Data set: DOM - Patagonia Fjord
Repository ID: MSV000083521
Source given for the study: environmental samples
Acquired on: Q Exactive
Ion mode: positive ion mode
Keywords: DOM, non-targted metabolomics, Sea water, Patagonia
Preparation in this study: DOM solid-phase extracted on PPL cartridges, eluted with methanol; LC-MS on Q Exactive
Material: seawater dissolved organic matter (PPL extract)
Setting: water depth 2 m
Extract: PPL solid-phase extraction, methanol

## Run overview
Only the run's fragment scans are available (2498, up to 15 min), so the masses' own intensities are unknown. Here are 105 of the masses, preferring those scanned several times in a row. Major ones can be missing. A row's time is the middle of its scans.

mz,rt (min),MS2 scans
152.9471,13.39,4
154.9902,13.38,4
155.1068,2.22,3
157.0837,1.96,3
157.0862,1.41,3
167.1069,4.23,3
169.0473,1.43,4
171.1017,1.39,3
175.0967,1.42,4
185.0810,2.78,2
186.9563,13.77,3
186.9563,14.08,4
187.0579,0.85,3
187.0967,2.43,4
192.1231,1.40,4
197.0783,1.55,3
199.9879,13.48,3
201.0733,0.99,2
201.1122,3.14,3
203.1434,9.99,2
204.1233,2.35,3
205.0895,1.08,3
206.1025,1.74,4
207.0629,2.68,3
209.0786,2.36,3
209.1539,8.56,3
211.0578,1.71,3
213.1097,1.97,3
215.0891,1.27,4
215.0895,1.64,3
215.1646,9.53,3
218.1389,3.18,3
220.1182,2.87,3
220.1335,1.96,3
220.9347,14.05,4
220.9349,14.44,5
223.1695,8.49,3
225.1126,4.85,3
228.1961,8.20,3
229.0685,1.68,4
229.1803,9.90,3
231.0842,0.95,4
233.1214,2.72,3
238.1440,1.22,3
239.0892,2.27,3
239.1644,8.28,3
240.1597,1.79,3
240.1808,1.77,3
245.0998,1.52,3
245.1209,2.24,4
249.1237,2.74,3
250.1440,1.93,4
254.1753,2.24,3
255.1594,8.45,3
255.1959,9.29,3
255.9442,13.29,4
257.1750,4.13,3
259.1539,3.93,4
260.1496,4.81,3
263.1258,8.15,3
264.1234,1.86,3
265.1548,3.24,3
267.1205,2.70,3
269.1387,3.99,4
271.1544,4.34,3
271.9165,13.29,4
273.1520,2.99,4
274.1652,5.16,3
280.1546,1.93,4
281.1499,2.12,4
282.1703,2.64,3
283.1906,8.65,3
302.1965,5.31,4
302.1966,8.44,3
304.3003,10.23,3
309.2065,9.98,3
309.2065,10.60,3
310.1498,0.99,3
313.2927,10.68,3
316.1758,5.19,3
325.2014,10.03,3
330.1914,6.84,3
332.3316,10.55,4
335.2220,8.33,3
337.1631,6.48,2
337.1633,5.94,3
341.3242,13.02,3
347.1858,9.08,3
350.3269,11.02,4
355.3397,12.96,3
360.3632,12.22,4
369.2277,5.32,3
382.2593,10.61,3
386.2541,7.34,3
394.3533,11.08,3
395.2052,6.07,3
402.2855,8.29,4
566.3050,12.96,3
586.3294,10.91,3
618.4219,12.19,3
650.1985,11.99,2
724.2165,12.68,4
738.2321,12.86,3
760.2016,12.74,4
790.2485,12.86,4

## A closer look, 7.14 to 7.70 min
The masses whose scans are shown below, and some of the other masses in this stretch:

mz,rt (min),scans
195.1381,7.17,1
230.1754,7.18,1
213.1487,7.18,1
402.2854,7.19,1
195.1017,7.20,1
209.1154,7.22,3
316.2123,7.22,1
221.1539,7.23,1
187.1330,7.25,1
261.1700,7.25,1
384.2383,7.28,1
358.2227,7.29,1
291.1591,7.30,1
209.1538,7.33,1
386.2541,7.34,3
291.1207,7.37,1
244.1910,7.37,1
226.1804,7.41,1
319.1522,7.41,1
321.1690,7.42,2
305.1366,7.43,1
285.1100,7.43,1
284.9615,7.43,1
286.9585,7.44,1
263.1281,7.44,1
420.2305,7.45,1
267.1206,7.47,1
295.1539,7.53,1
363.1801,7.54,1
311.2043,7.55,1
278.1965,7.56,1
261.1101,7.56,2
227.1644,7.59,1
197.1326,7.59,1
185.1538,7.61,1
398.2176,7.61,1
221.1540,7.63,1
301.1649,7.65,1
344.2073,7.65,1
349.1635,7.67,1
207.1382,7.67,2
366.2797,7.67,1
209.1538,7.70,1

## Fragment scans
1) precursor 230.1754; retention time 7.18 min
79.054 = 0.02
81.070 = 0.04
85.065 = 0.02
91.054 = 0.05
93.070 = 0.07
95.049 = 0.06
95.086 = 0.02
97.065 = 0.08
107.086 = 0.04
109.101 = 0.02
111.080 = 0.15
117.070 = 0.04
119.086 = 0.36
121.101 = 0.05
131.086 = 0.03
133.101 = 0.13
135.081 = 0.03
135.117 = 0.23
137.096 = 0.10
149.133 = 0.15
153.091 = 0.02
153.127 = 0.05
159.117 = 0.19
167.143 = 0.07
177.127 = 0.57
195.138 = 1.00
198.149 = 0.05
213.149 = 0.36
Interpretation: Likely formula C12H20O3 ([M+NH4]+, ion C12H24NO3+). Estimated probability 0.93. Likely class: Lactones.
Peak assignments: 81.070 C6H9+ | 91.054 C7H7+ | 93.070 C7H9+ | 95.049 C6H7O+ | 97.065 C6H9O+ | 107.086 C8H11+ | 111.080 C7H11O+ | 117.070 C9H9+ | 119.086 C9H11+ | 135.117 C10H15+ | 137.096 C9H13O+ | 149.133 C11H17+ | 153.127 C10H17O+ | 159.117 C12H15+ | 167.143 C11H19O+ | 177.127 C12H17O+ | 195.138 C12H19O2+ | 198.149 C11H20NO2+ | 213.149 C12H21O3+

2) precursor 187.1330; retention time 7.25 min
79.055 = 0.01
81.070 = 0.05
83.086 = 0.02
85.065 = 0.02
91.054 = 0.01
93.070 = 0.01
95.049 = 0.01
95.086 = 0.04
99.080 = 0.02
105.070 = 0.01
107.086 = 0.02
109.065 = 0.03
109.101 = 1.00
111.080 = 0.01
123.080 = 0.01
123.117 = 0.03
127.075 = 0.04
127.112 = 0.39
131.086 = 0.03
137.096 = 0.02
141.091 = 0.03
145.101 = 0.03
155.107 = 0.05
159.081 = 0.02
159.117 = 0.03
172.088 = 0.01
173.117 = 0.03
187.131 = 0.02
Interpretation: Likely formula C10H18O3 ([M+H]+, ion C10H19O3+). Estimated probability 0.97.
Peak assignments: 81.070 C6H9+ | 95.086 C7H11+ | 109.101 C8H13+ | 127.075 C7H11O2+ | 127.112 C8H15O+ | 155.107 C9H15O2+ | 187.131 precursor

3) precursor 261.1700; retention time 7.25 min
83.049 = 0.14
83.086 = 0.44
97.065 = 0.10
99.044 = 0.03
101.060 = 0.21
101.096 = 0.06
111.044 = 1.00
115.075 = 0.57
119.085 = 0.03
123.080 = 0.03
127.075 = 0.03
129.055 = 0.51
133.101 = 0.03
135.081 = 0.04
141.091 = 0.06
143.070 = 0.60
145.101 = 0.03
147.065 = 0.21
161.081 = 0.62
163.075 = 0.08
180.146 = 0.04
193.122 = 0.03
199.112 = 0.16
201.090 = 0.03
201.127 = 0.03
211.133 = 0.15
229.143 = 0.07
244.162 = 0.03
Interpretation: Likely formula C13H24O5 ([M+H]+, ion C13H25O5+). Estimated probability 0.98.
Chance of each structure for C13H24O5 [M+H]+: 6-O-(6-hydroxyhexyl) 1-O-methyl hexanedioate, COC(=O)CCCCC(=O)OCCCCCCO, p=0.10 | something else, p=0.90
Peak assignments: 83.049 C5H7O+ | 83.086 C6H11+ | 97.065 C6H9O+ | 101.060 C5H9O2+ | 101.096 C6H13O+ | 111.044 C6H7O2+ | 115.075 C6H11O2+ | 129.055 C6H9O3+ | 141.091 C8H13O2+ | 143.070 C7H11O3+ | 147.065 C6H11O4+ | 161.081 C7H13O4+ | 163.075 C10H11O2+ | 211.133 C12H19O3+ | 229.143 C12H21O4+

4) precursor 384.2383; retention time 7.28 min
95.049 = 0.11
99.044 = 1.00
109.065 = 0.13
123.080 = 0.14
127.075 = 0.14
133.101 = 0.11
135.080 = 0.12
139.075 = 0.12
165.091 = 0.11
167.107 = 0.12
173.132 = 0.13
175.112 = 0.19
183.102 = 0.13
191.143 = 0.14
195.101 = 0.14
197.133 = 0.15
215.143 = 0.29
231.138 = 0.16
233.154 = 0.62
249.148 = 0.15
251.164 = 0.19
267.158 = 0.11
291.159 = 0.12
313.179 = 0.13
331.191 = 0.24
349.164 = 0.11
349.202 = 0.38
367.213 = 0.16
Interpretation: Likely formula C20H30O6 ([M+NH4]+, ion C20H34NO6+). Estimated probability 0.98.
Peak assignments: 95.049 C6H7O+ | 99.044 C5H7O2+ | 109.065 C7H9O+ | 127.075 C7H11O2+ | 139.075 C8H11O2+ | 165.091 C10H13O2+ | 167.107 C10H15O2+ | 173.132 C13H17+ | 175.112 C12H15O+ | 183.102 C10H15O3+ | 191.143 C13H19O+ | 195.101 C11H15O3+ | 197.133 C15H17+ | 233.154 C15H21O2+ | 249.148 C15H21O3+ | 251.164 C15H23O3+ | 267.158 C15H23O4+ | 291.159 C17H23O4+ | 313.179 C20H25O3+ | 331.191 C20H27O4+ | 349.202 C20H29O5+ | 367.213 C20H31O6+

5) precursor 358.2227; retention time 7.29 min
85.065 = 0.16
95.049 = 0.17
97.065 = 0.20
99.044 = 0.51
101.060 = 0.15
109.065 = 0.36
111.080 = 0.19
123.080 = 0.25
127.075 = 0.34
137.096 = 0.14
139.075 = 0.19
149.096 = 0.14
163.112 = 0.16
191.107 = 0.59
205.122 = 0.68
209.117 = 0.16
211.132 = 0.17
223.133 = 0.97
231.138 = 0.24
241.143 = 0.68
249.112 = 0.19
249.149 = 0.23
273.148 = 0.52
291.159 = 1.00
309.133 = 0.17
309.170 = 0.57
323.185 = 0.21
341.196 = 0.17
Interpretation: Likely formula C18H28O6 ([M+NH4]+, ion C18H32NO6+). Estimated probability 0.96.
Peak assignments: 85.065 C5H9O+ | 95.049 C6H7O+ | 97.065 C6H9O+ | 99.044 C5H7O2+ | 101.060 C5H9O2+ | 109.065 C7H9O+ | 111.080 C7H11O+ | 127.075 C7H11O2+ | 137.096 C9H13O+ | 139.075 C8H11O2+ | 163.112 C11H15O+ | 191.107 C12H15O2+ | 209.117 C12H17O3+ | 211.132 C12H19O3+ | 223.133 C13H19O3+ | 231.138 C15H19O2+ | 241.143 C13H21O4+ | 249.149 C15H21O3+ | 273.148 C17H21O3+ | 291.159 C17H23O4+ | 309.170 C17H25O5+ | 323.185 C18H27O5+ | 341.196 C18H29O6+

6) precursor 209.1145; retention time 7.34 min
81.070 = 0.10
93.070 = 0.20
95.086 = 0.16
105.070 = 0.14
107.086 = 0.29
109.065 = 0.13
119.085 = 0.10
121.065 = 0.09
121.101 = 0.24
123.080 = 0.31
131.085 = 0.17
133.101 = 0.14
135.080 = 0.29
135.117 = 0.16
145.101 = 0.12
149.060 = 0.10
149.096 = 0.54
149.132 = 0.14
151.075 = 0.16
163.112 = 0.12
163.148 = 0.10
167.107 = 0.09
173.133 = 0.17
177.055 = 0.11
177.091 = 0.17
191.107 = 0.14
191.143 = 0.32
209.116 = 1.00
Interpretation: Likely formula C10H18O3 ([M+Na]+, ion C10H18NaO3+). Estimated probability 0.74.
Peak assignments: 81.070 C6H9+ | 93.070 C7H9+ | 95.086 C7H11+ | 105.070 C8H9+ | 107.086 C8H11+ | 109.065 C7H9O+ | 119.085 C9H11+ | 121.065 C8H9O+ | 131.085 C10H11+ | 135.117 C10H15+ | 167.107 C10H15O2+ | 209.116 precursor

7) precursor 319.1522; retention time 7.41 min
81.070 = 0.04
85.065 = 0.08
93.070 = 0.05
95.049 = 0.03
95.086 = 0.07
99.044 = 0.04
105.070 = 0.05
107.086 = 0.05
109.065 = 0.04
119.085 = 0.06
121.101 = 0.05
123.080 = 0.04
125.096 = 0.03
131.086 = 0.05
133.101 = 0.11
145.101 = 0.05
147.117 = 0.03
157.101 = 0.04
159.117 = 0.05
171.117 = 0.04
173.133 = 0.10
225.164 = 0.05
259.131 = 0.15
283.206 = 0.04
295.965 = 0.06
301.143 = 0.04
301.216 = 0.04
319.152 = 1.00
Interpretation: Ion formula probably C16H24NaO5+. Estimated probability 0.84.
Peak assignments: 81.070 C6H9+ | 85.065 C5H9O+ | 93.070 C7H9+ | 95.049 C6H7O+ | 95.086 C7H11+ | 99.044 C5H7O2+ | 105.070 C8H9+ | 107.086 C8H11+ | 109.065 C7H9O+ | 119.085 C9H11+ | 125.096 C8H13O+ | 131.086 C10H11+ | 145.101 C11H13+ | 147.117 C11H15+ | 157.101 C12H13+ | 159.117 C12H15+ | 171.117 C13H15+ | 173.133 C13H17+ | 259.131 C14H20NaO3+ | 319.152 precursor

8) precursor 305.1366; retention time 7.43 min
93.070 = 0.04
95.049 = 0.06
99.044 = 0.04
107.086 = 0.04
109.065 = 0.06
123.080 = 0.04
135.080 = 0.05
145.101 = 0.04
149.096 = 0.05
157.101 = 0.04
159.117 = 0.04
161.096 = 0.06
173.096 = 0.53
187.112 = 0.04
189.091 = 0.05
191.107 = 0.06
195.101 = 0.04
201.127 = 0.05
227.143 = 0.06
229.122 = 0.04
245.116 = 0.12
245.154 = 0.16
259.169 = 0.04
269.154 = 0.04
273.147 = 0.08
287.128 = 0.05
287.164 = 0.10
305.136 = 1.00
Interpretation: Likely artemisinin, CC1CCC2C(C)C(=O)OC3OC4(C)CCC1C32OO4 or a close isomer (C15H22O5, [M+Na]+). Estimated probability 0.80.
Chance of each structure for C15H22O5 [M+Na]+: artemisinin, CC1CCC2C(C)C(=O)OC3OC4(C)CCC1C32OO4, p=0.44 | CC1CCC2C(C)C(=O)OC3OC4(C)OC32C1CC4O, p=0.08 | CC1CCC2C(C)C(=O)OC23C2OOC(C)(CCC13)O2, p=0.06 | CC1CCC2C(C)C(=O)OC3OC4(C)OC4CC1C32O, p=0.05 | something else, p=0.37
Peak assignments: 93.070 C7H9+ | 95.049 C6H7O+ | 99.044 C5H7O2+ | 107.086 C8H11+ | 109.065 C7H9O+ | 145.101 C11H13+ | 157.101 C12H13+ | 159.117 C12H15+ | 161.096 C11H13O+ | 173.096 C12H13O+ | 187.112 C13H15O+ | 189.091 C12H13O2+ | 191.107 C12H15O2+ | 195.101 C11H15O3+ | 201.127 C14H17O+ | 229.122 C15H17O2+ | 245.116 C13H18NaO3+ | 305.136 precursor

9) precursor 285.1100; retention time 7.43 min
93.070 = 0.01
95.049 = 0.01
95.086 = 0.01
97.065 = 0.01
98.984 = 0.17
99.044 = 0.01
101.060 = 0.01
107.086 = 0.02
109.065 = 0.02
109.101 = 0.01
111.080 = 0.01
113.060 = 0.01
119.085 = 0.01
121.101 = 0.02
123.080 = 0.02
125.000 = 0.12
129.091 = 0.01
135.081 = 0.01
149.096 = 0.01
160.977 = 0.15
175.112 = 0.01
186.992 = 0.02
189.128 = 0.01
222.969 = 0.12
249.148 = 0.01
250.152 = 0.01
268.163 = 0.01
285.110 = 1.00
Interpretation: Ion formula C15H18NaO4+; adduct and structure open. This ion alone may not settle the call. Estimated probability 0.98.
Peak assignments: 93.070 C7H9+ | 95.049 C6H7O+ | 95.086 C7H11+ | 97.065 C6H9O+ | 99.044 C5H7O2+ | 101.060 C5H9O2+ | 107.086 C8H11+ | 109.065 C7H9O+ | 109.101 C8H13+ | 111.080 C7H11O+ | 113.060 C6H9O2+ | 119.085 C9H11+ | 129.091 C7H13O2+ | 175.112 C12H15O+ | 189.128 C13H17O+ | 285.110 precursor

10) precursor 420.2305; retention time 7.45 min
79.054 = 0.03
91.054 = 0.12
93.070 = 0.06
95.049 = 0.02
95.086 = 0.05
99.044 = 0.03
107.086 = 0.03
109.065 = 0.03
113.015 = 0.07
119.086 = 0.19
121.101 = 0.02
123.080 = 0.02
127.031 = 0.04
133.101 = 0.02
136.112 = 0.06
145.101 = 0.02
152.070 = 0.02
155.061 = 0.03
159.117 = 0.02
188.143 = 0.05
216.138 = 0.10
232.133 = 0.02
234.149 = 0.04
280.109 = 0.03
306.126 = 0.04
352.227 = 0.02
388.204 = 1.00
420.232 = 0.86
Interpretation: Candidate ion formulas, none certain: C23H35NO4P+ 0.32. Neutral losses: CH4O to 388.204. By mass alone: 136.112 C9H14N+, 119.086 C9H11+, 95.086 C7H11+, 93.070 C7H9+, 91.054 C7H7+.

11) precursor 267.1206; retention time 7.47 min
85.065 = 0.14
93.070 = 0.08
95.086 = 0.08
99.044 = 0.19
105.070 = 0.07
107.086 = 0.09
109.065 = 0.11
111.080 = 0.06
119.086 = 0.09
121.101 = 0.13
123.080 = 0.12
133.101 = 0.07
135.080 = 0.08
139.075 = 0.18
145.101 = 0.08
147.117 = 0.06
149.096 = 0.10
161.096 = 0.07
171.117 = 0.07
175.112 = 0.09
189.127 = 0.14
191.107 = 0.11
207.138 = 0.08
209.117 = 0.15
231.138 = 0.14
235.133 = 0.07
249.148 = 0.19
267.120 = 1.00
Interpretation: Likely formula C12H20O5 ([M+Na]+, ion C12H20NaO5+). Estimated probability 0.84.
Peak assignments: 85.065 C5H9O+ | 93.070 C7H9+ | 95.086 C7H11+ | 99.044 C5H7O2+ | 105.070 C8H9+ | 107.086 C8H11+ | 109.065 C7H9O+ | 111.080 C7H11O+ | 119.086 C9H11+ | 139.075 C8H11O2+ | 145.101 C11H13+ | 147.117 C11H15+ | 161.096 C11H13O+ | 175.112 C12H15O+ | 191.107 C12H15O2+ | 209.117 C12H17O3+ | 267.120 precursor

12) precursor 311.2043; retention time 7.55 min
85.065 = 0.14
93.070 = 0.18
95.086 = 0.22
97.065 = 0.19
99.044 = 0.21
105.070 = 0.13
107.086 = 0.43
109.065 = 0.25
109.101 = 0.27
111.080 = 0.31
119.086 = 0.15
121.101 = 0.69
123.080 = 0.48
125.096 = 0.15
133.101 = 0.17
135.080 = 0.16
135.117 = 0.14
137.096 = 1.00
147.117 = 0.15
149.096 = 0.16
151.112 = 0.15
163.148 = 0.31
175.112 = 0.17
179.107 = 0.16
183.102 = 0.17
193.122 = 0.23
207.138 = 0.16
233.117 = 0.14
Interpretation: Candidate ion formulas, none certain: C18H31O2S+ 0.85. Under C18H31O2S+: fragments: 207.138 C13H19O2+, 193.122 C12H17O2+, 179.107 C11H15O2+, 175.112 C12H15O+, 163.148 C12H19+, 151.112 C10H15O+, 147.117 C11H15+, 137.096 C9H13O+, 135.117 C10H15+, 125.096 C8H13O+, 119.086 C9H11+, 111.080 C7H11O+, 109.101 C8H13+, 109.065 C7H9O+, 107.086 C8H11+, 105.070 C8H9+, 99.044 C5H7O2+, 97.065 C6H9O+, 95.086 C7H11+, 93.070 C7H9+, 85.065 C5H9O+.

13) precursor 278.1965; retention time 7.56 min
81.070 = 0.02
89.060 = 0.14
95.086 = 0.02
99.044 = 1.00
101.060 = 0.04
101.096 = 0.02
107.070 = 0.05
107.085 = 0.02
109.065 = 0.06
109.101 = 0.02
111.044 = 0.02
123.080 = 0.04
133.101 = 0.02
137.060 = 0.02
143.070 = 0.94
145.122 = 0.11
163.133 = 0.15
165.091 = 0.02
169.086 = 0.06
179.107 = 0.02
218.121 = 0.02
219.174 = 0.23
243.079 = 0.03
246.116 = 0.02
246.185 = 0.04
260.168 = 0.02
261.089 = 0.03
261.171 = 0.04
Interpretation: Likely formula C13H24O5 ([M+NH4]+, ion C13H28NO5+). Estimated probability 0.96.
Chance of each structure for C13H24O5 [M+NH4]+: 2-(2-butoxyethoxy)ethyl 4-oxopentanoate, CCCCOCCOCCOC(=O)CCC(C)=O, p=0.40 | something else, p=0.60
Peak assignments: 89.060 C4H9O2+ | 99.044 C5H7O2+ | 107.070 C4H11O3+ | 109.065 C7H9O+ | 143.070 C7H11O3+ | 145.122 C8H17O2+ | 163.133 C8H19O3+

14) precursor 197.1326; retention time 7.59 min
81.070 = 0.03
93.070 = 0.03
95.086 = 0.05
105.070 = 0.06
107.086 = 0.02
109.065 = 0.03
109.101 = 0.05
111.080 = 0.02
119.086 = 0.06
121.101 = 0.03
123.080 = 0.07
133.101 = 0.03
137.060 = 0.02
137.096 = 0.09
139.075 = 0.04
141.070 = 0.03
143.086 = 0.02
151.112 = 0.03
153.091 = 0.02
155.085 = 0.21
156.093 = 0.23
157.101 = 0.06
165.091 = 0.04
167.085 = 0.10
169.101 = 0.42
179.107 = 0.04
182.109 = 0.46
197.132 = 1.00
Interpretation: Ion formula C15H17+; adduct and structure open. Estimated probability 1.00.
Peak assignments: 81.070 C6H9+ | 93.070 C7H9+ | 95.086 C7H11+ | 105.070 C8H9+ | 107.086 C8H11+ | 109.101 C8H13+ | 119.086 C9H11+ | 141.070 C11H9+ | 143.086 C11H11+ | 155.085 C12H11+ | 156.093 C12H12+• | 157.101 C12H13+ | 167.085 C13H11+ | 169.101 C13H13+ | 182.109 C14H14+• | 197.132 precursor

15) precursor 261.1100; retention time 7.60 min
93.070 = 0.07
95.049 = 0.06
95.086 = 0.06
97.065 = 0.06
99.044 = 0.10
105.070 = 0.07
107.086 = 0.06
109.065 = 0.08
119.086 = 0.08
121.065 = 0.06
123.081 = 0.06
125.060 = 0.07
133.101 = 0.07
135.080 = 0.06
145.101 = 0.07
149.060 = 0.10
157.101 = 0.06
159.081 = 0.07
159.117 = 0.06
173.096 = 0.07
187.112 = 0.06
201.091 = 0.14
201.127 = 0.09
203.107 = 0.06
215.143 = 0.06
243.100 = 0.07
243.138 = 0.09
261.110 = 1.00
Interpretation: Ion formula C13H18NaO4+; adduct and structure open. This ion alone may not settle the call. Estimated probability 0.95.
Peak assignments: 93.070 C7H9+ | 95.049 C6H7O+ | 95.086 C7H11+ | 97.065 C6H9O+ | 99.044 C5H7O2+ | 105.070 C8H9+ | 107.086 C8H11+ | 109.065 C7H9O+ | 119.086 C9H11+ | 121.065 C8H9O+ | 125.060 C7H9O2+ | 145.101 C11H13+ | 149.060 C9H9O2+ | 157.101 C12H13+ | 159.081 C11H11O+ | 159.117 C12H15+ | 173.096 C12H13O+ | 187.112 C13H15O+ | 201.091 C13H13O2+ | 203.107 C13H15O2+ | 243.100 C13H16NaO3+ | 261.110 precursor

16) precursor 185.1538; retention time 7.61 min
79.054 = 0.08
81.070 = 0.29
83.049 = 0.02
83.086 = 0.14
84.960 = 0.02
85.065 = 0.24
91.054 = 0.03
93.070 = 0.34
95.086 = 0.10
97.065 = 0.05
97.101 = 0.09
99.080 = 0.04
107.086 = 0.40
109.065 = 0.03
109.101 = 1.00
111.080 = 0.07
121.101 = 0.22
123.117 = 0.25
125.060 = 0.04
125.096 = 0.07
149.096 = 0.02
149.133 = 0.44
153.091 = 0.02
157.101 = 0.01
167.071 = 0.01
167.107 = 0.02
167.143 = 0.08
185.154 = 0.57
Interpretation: Likely formula C11H20O2 ([M+H]+, ion C11H21O2+). Estimated probability 0.90.
Peak assignments: 79.054 C6H7+ | 81.070 C6H9+ | 83.086 C6H11+ | 85.065 C5H9O+ | 93.070 C7H9+ | 95.086 C7H11+ | 97.065 C6H9O+ | 97.101 C7H13+ | 107.086 C8H11+ | 109.101 C8H13+ | 111.080 C7H11O+ | 123.117 C9H15+ | 125.096 C8H13O+ | 149.133 C11H17+ | 167.143 C11H19O+ | 185.154 precursor

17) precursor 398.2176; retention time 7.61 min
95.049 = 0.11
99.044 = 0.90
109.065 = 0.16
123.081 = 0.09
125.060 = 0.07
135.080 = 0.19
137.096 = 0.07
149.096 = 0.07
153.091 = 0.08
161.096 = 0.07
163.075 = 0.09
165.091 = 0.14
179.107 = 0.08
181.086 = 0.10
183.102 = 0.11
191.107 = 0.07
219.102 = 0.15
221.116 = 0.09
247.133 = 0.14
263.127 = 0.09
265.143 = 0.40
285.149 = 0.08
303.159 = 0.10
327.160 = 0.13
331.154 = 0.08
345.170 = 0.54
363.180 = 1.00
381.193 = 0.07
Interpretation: Likely formula C20H28O7 ([M+NH4]+, ion C20H32NO7+). Estimated probability 0.98.
Peak assignments: 95.049 C6H7O+ | 99.044 C5H7O2+ | 109.065 C7H9O+ | 125.060 C7H9O2+ | 137.096 C9H13O+ | 153.091 C9H13O2+ | 161.096 C11H13O+ | 163.075 C10H11O2+ | 165.091 C10H13O2+ | 179.107 C11H15O2+ | 181.086 C10H13O3+ | 183.102 C10H15O3+ | 191.107 C12H15O2+ | 219.102 C13H15O3+ | 221.116 C13H17O3+ | 247.133 C15H19O3+ | 263.127 C15H19O4+ | 265.143 C15H21O4+ | 285.149 C18H21O3+ | 303.159 C18H23O4+ | 327.160 C20H23O4+ | 331.154 C19H23O5+ | 345.170 C20H25O5+ | 363.180 C20H27O6+

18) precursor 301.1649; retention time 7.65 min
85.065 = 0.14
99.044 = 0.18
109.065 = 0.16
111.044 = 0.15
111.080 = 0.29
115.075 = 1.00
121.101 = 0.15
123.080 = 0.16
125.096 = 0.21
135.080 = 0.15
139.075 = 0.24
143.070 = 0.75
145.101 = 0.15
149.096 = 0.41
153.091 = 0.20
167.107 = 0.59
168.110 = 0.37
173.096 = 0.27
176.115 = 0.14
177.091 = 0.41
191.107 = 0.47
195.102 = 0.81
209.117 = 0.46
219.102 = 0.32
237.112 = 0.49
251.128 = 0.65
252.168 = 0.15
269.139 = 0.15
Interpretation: Likely formula C15H24O6 ([M+H]+, ion C15H25O6+). Estimated probability 0.86.
Peak assignments: 85.065 C5H9O+ | 99.044 C5H7O2+ | 109.065 C7H9O+ | 111.044 C6H7O2+ | 111.080 C7H11O+ | 115.075 C6H11O2+ | 125.096 C8H13O+ | 139.075 C8H11O2+ | 143.070 C7H11O3+ | 145.101 C11H13+ | 153.091 C9H13O2+ | 167.107 C10H15O2+ | 173.096 C12H13O+ | 191.107 C12H15O2+ | 195.102 C11H15O3+ | 209.117 C12H17O3+ | 219.102 C13H15O3+ | 237.112 C13H17O4+ | 251.128 C14H19O4+ | 269.139 C14H21O5+

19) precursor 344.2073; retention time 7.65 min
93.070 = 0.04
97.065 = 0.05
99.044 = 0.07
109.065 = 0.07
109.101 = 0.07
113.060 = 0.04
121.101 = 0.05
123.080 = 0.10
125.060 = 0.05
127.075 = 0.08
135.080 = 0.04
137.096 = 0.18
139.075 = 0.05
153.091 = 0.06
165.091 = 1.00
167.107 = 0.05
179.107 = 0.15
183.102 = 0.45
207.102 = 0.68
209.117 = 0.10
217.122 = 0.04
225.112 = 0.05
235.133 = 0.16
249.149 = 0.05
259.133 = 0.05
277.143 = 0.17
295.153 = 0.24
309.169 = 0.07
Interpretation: Likely formula C17H26O6 ([M+NH4]+, ion C17H30NO6+). Estimated probability 0.99.
Peak assignments: 93.070 C7H9+ | 97.065 C6H9O+ | 99.044 C5H7O2+ | 109.065 C7H9O+ | 109.101 C8H13+ | 113.060 C6H9O2+ | 125.060 C7H9O2+ | 127.075 C7H11O2+ | 137.096 C9H13O+ | 139.075 C8H11O2+ | 153.091 C9H13O2+ | 165.091 C10H13O2+ | 167.107 C10H15O2+ | 179.107 C11H15O2+ | 183.102 C10H15O3+ | 209.117 C12H17O3+ | 217.122 C14H17O2+ | 225.112 C12H17O4+ | 235.133 C14H19O3+ | 249.149 C15H21O3+ | 259.133 C16H19O3+ | 277.143 C16H21O4+ | 295.153 C16H23O5+ | 309.169 C17H25O5+

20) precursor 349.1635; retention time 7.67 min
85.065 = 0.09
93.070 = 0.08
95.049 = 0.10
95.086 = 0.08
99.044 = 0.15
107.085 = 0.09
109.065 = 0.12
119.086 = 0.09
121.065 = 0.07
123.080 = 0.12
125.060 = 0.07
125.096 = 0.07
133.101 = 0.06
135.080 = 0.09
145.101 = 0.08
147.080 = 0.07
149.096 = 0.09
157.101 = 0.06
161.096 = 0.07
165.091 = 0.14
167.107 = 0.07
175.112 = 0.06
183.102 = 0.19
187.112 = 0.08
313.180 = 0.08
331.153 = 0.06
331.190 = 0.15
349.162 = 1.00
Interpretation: Appears at about the same time as scan 19, and the two masses fit one molecule, C17H26O6, as [M+NH4]+ there and [M+Na]+ here. That would make the ion C17H26NaO6+.
Peak assignments: 85.065 C5H9O+ | 93.070 C7H9+ | 95.049 C6H7O+ | 95.086 C7H11+ | 99.044 C5H7O2+ | 107.085 C8H11+ | 109.065 C7H9O+ | 119.086 C9H11+ | 121.065 C8H9O+ | 125.060 C7H9O2+ | 125.096 C8H13O+ | 145.101 C11H13+ | 147.080 C10H11O+ | 157.101 C12H13+ | 161.096 C11H13O+ | 165.091 C10H13O2+ | 167.107 C10H15O2+ | 175.112 C12H15O+ | 183.102 C10H15O3+ | 187.112 C13H15O+ | 331.153 C17H24NaO5+ | 349.162 precursor

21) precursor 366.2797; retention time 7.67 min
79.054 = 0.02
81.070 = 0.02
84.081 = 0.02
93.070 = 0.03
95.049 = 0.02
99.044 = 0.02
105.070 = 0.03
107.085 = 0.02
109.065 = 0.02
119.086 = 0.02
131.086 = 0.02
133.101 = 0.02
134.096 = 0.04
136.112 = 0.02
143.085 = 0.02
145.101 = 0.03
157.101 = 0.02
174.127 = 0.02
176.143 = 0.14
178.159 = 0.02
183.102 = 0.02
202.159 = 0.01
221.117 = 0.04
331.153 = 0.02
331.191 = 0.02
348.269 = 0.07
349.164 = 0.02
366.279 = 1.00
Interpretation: Ion formula probably C25H36NO+. Estimated probability 0.79.
Peak assignments: 79.054 C6H7+ | 81.070 C6H9+ | 84.081 C5H10N+ | 93.070 C7H9+ | 95.049 C6H7O+ | 105.070 C8H9+ | 107.085 C8H11+ | 109.065 C7H9O+ | 119.086 C9H11+ | 131.086 C10H11+ | 134.096 C9H12N+ | 136.112 C9H14N+ | 143.085 C11H11+ | 145.101 C11H13+ | 157.101 C12H13+ | 174.127 C12H16N+ | 176.143 C12H18N+ | 178.159 C12H20N+ | 202.159 C14H20N+ | 348.269 C25H34N+ | 366.279 precursor

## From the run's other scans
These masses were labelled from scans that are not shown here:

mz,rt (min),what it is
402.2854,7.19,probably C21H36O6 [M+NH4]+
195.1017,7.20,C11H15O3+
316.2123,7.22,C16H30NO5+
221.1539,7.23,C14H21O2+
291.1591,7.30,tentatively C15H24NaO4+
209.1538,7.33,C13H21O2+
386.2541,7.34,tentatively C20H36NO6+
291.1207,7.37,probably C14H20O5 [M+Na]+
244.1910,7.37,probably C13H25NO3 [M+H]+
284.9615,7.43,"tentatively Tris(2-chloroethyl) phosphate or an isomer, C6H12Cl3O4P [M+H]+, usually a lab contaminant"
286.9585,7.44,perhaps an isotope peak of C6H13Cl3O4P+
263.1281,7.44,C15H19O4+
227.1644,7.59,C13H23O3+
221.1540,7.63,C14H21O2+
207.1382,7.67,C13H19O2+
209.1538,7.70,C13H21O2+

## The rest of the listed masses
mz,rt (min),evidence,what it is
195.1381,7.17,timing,probably [M+H-H2O]+ of the molecule that gives 230.1754 (C12H20O3)
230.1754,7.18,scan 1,probably C12H20O3 [M+NH4]+
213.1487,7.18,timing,probably [M+H]+ of the molecule that gives 230.1754 (C12H20O3)
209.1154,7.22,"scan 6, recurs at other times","probably C10H18O3 [M+Na]+ (perhaps background, or a peak's tail)"
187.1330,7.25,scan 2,probably C10H18O3 [M+H]+
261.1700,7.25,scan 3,probably C13H24O5 [M+H]+
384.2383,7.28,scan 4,probably C20H30O6 [M+NH4]+
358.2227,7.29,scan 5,probably C18H28O6 [M+NH4]+
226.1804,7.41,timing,probably [M+H-H2O]+ of the molecule that gives 244.1910 (C13H25NO3)
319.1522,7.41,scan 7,tentatively C16H24NaO5+
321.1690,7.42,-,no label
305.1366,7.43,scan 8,"likely artemisinin or an isomer, C15H22O5 [M+Na]+"
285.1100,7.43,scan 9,probably C15H18NaO4+
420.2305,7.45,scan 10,no label
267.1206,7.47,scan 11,probably C12H20O5 [M+Na]+
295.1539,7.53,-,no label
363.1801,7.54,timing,probably [M+H-H2O]+ of the molecule that gives 398.2176 (C20H28O7)
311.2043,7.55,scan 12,no label
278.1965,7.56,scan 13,probably C13H24O5 [M+NH4]+
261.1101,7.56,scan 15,probably C13H18NaO4+
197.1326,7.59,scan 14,C15H17+
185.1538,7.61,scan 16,probably C11H20O2 [M+H]+
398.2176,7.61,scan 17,probably C20H28O7 [M+NH4]+
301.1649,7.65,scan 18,probably C15H24O6 [M+H]+
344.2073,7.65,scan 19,probably C17H26O6 [M+NH4]+
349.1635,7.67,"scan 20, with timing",probably [M+Na]+ of the molecule that gives 344.2073 (C17H26O6)
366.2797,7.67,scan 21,tentatively C25H36NO+

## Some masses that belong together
- At 7.18 min, 3 masses probably come from one molecule, C12H20O3: 230.1754 [M+NH4]+, 213.1487 [M+H]+ and 195.1381 [M+H-H2O]+.
- At 7.37 min, 2 masses probably come from one molecule, C13H25NO3: 244.1910 [M+H]+ and 226.1804 [M+H-H2O]+.
- At 7.61 min, 2 masses probably come from one molecule, C20H28O7: 398.2176 [M+NH4]+ and 363.1801 [M+H-H2O]+.
- At 7.65 min, 2 masses probably come from one molecule, C17H26O6: 344.2073 [M+NH4]+ and 349.1635 [M+Na]+.